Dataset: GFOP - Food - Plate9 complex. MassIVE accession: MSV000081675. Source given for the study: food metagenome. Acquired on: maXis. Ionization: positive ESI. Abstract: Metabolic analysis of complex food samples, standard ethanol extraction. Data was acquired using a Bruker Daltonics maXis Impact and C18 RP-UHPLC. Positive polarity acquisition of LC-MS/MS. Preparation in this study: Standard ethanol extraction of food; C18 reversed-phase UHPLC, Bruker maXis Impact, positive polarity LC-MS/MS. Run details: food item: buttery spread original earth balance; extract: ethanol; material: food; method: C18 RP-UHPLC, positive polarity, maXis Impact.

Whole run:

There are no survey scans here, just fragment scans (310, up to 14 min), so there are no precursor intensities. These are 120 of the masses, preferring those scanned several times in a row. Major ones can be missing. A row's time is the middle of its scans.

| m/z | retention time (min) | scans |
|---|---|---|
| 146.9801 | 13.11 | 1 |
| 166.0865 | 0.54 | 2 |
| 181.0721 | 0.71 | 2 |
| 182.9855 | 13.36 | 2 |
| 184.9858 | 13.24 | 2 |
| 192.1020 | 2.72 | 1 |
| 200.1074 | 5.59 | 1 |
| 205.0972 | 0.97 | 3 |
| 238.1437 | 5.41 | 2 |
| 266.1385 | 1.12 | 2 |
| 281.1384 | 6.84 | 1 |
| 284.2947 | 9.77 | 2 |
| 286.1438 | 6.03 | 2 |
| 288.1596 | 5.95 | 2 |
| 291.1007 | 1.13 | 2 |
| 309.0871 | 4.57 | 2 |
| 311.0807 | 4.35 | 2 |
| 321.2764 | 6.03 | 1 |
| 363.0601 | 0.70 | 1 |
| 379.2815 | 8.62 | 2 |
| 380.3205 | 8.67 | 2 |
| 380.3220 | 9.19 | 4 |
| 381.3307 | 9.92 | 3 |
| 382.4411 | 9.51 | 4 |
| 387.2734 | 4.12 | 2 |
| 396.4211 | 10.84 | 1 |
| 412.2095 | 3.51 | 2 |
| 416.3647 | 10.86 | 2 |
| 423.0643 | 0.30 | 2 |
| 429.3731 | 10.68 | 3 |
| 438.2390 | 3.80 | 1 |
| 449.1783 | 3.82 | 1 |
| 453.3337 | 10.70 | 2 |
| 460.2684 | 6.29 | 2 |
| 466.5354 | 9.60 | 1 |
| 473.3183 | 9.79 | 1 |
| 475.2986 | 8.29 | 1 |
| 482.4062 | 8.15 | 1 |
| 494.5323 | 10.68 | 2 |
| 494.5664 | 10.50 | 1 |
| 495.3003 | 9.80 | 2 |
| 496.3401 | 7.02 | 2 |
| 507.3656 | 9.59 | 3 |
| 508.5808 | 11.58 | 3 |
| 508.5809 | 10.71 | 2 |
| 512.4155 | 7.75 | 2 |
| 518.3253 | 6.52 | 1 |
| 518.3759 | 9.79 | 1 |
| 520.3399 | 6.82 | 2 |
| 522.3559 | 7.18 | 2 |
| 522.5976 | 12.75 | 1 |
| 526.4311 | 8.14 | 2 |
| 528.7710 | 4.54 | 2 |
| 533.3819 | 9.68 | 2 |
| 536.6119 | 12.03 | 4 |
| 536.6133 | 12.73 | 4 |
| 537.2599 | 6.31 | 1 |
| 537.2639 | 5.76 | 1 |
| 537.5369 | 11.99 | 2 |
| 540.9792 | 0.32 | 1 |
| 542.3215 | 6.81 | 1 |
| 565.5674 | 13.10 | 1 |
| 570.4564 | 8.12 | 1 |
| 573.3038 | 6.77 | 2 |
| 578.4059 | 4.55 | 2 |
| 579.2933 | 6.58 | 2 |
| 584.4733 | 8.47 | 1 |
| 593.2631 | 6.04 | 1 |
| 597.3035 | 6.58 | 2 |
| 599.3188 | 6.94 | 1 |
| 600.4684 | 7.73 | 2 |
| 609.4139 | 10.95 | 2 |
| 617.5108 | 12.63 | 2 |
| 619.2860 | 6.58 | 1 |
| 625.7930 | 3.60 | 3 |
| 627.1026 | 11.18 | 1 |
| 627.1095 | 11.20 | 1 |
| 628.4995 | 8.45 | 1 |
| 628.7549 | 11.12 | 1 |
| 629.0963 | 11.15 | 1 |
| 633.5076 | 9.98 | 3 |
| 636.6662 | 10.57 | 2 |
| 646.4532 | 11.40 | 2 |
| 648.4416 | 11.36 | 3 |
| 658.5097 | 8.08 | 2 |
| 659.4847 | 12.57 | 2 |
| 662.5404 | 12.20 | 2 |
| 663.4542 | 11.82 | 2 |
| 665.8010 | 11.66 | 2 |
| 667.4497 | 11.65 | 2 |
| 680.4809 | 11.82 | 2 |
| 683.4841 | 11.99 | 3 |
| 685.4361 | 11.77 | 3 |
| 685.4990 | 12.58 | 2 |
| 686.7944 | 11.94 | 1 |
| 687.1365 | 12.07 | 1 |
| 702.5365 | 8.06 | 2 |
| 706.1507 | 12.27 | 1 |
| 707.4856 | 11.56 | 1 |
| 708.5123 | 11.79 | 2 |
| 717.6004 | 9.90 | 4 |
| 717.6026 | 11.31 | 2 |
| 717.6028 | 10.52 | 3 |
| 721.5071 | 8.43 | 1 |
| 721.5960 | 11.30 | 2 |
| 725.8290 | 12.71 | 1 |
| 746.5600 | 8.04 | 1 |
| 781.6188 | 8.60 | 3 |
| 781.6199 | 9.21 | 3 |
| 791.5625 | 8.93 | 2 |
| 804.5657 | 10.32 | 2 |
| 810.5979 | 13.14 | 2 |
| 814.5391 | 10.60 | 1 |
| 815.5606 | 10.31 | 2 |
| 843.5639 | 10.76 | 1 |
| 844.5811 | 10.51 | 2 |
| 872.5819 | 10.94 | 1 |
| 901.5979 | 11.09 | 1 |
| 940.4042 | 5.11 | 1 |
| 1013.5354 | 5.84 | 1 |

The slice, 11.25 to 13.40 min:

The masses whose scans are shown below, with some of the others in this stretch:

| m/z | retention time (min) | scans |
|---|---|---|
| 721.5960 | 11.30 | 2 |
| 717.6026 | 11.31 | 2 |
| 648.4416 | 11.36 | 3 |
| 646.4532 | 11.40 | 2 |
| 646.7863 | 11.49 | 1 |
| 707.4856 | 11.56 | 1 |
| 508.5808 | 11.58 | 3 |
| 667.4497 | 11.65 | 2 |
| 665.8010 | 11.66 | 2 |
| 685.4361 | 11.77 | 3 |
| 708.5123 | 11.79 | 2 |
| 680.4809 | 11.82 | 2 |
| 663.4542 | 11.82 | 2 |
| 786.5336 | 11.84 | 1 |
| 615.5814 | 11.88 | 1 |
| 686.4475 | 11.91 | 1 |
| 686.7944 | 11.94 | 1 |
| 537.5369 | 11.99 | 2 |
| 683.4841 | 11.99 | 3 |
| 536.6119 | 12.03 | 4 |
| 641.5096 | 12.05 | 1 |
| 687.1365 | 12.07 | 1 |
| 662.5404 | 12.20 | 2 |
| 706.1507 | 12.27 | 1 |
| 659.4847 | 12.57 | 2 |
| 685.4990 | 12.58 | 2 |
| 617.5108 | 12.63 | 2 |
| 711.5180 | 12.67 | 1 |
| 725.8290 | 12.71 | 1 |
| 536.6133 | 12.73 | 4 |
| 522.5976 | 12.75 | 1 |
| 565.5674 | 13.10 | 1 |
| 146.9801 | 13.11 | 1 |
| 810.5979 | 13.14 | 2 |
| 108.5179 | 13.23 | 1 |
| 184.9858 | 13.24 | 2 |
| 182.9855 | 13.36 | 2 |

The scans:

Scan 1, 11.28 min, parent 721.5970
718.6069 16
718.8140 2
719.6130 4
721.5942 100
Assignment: Ion formula probably C42H82NaO7+. This ion alone may not settle the call.

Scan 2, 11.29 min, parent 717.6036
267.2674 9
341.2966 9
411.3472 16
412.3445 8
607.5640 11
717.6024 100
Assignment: Ion C43H82NaO6+, likely [M+Na]+ of C43H82O6; structure open. Class: Glycerolipids. This scan alone may not settle the call.
Assigned peaks:
m/z 717.6024 C43H82NaO6+ precursor
m/z 411.3472 C25H47O4+
m/z 267.2674 C18H35O+

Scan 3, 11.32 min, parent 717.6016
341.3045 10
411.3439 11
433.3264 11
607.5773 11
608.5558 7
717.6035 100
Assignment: Ion formula probably C43H82NaO6+.
Assigned peaks:
m/z 717.6035 C43H82NaO6+ precursor
m/z 608.5558 C42H72O2+•
m/z 607.5773 C41H76NaO+ loss of C2H6O5
m/z 411.3439 C23H48NaO4+
m/z 341.3045 C21H41O3+

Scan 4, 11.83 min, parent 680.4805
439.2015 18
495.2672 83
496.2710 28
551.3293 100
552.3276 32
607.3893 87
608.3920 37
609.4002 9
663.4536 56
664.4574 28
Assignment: [M+NH4]+ of C42H63O4P, probably Tris(2,4-di-tert-butylphenyl)phosphate, CC(C)(C)c1ccc(OP(=O)(Oc2ccc(C(C)(C)C)cc2C(C)(C)C)Oc2ccc(C(C)(C)C)cc2C(C)(C)C)c(C(C)(C)C)c1.
Ranked candidates for C42H63O4P [M+NH4]+:
Tris(2,4-di-tert-butylphenyl)phosphate, CC(C)(C)c1ccc(OP(=O)(Oc2ccc(C(C)(C)C)cc2C(C)(C)C)Oc2ccc(C(C)(C)C)cc2C(C)(C)C)c(C(C)(C)C)c1, p=0.80
other, p=0.20
Assigned peaks:
m/z 663.4536 C42H64O4P+ loss of NH3
m/z 607.3893 C38H56O4P+ loss of C4H11N
m/z 551.3293 C34H48O4P+ loss of C8H19N
m/z 495.2672 C30H40O4P+ loss of C12H27N

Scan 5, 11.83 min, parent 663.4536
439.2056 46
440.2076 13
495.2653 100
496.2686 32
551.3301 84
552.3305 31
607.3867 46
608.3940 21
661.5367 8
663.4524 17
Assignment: Appears at about the same time as scan 4, and the two masses fit one molecule, C42H63O4P, as [M+NH4]+ there and [M+H]+ here. Level 2: Tris(2,4-di-tert-butylphenyl)phosphate | C42H63O4P | [M+H]+ | CC(C)(C)c1cc(C(C)(C)C)ccc1OP(=O)(Oc1ccc(C(C)(C)C)cc1C(C)(C)C)Oc1ccc(C(C)(C)C)cc1C(C)(C)C. Belongs to Organic phosphoric acids and derivatives.
Assigned peaks:
m/z 663.4524 C42H64O4P+ precursor
m/z 551.3301 C34H48O4P+ loss of C8H16
m/z 495.2653 C30H40O4P+ loss of C12H24
m/z 439.2056 C26H32O4P+

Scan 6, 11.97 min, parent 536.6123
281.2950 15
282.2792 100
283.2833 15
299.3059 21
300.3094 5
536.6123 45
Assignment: Ion formula probably C37H78N+. Some main peaks are unassigned, so the spectrum may be mixed.

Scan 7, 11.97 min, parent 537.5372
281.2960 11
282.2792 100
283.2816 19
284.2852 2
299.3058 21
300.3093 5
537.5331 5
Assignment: Tentatively N-[2-(hexadecanoylamino)ethyl]hexadecanamide, CCCCCCCCCCCCCCCC(=O)NCCNC(=O)CCCCCCCCCCCCCCC or a related isomer (C34H68N2O2, [M+H]+).
Assigned peaks:
m/z 537.5331 C34H69N2O2+ precursor
m/z 299.3058 C18H39N2O+
m/z 282.2792 C18H36NO+
m/z 281.2960 C18H37N2+

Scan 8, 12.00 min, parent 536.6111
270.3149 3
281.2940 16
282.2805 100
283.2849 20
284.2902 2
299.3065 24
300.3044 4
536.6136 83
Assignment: Ion formula probably C37H78N+. Some main peaks are unassigned, so the spectrum may be mixed.

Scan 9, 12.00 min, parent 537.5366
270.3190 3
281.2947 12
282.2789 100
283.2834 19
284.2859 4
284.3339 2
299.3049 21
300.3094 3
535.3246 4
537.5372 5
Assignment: Tentatively N-[2-(hexadecanoylamino)ethyl]hexadecanamide, CCCCCCCCCCCCCCCC(=O)NCCNC(=O)CCCCCCCCCCCCCCC or a related isomer (C34H68N2O2, [M+H]+).
Assigned peaks:
m/z 537.5372 C34H69N2O2+ precursor
m/z 299.3049 C18H39N2O+
m/z 282.2789 C18H36NO+
m/z 281.2947 C18H37N2+

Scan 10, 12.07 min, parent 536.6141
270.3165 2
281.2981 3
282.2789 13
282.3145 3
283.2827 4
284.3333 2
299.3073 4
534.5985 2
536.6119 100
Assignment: Ion formula probably C37H78N+.

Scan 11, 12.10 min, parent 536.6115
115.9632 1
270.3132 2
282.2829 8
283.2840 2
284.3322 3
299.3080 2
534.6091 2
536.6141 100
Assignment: Ion formula probably C37H78N+.

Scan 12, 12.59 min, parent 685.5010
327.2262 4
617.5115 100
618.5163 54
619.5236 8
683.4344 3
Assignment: Ranked ion formulas (unconfirmed): C46H69O2S+, score 0.12. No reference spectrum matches.

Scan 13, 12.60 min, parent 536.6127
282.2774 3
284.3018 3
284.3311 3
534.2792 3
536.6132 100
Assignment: Ion formula probably C37H78N+.

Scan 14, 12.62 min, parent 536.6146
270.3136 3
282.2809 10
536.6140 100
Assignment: Ion formula probably C37H78N+. This scan alone may not settle the call.

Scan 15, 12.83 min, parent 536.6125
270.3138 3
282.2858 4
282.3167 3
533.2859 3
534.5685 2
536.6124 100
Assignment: Ion formula probably C37H78N+.

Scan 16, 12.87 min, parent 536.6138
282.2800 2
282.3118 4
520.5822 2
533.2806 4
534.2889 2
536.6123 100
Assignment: Ion formula probably C37H78N+. This scan alone may not settle the call.

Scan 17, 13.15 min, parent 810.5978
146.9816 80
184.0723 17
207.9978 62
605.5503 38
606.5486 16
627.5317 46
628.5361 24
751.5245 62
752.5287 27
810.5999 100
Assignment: The ion is C44H86NNaO8P+. Class: Glycerophospholipids.
Assigned peaks:
m/z 810.5999 C44H86NNaO8P+ precursor
m/z 751.5245 C41H77NaO8P+ loss of C3H9N
m/z 627.5317 C39H72NaO4+ loss of C5H14NO4P
m/z 207.9978 C3H8NNaO6P+
m/z 146.9816 C2H5NaO4P+

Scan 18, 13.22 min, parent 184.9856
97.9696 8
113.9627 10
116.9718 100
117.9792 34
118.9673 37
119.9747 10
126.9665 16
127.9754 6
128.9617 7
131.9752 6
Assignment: Likely inorganic or metal-containing ion.

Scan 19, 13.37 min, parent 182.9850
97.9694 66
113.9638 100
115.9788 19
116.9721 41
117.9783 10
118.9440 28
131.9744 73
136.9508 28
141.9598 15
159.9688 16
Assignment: Likely inorganic or metal-containing ion.

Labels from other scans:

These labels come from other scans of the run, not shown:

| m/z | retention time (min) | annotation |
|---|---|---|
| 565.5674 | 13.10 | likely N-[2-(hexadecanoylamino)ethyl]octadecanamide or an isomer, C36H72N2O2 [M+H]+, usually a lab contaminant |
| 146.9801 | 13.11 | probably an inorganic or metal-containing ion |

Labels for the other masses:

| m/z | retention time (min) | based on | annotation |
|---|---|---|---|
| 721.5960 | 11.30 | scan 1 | tentatively C42H82NaO7+ |
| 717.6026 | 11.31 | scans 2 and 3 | probably C43H82O6 [M+Na]+ |
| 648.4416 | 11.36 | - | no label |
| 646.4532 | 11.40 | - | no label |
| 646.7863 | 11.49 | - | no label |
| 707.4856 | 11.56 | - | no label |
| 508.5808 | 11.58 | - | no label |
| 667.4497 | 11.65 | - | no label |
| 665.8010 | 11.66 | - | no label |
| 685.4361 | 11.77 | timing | probably [M+Na]+ of the molecule that gives 663.4542 (putatively Tris(2,4-di-tert-butylphenyl)phosphate), usually a lab contaminant |
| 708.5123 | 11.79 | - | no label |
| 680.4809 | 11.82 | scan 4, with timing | probably [M+NH4]+ of the molecule that gives 663.4542 (putatively Tris(2,4-di-tert-butylphenyl)phosphate), usually a lab contaminant |
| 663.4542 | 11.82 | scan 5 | putatively Tris(2,4-di-tert-butylphenyl)phosphate, C42H63O4P [M+H]+, usually a lab contaminant |
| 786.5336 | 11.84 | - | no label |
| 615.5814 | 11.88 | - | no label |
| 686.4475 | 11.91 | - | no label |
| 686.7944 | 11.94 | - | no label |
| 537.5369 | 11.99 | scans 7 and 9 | tentatively N-[2-(hexadecanoylamino)ethyl]hexadecanamide or an isomer, C34H68N2O2 [M+H]+, usually a lab contaminant |
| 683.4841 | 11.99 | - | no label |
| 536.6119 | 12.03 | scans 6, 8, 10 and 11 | tentatively C37H78N+ (the spectrum may be mixed) |
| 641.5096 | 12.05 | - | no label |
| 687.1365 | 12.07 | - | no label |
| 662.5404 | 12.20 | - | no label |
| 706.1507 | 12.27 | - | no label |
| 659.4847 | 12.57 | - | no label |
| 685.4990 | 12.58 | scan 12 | no label |
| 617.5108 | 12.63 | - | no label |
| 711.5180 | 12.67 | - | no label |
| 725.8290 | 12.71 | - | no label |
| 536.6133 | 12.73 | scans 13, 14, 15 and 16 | tentatively C37H78N+ |
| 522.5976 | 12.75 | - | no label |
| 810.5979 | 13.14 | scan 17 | C44H86NNaO8P+ |
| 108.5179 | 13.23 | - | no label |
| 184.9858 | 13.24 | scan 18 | probably an inorganic or metal-containing ion |
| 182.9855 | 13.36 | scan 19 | probably an inorganic or metal-containing ion |

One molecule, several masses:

- At 11.82 min, 3 masses probably come from one molecule, putatively Tris(2,4-di-tert-butylphenyl)phosphate (C42H63O4P), usually a lab contaminant: 663.4542 [M+H]+, 685.4361 [M+Na]+ and 680.4809 [M+NH4]+.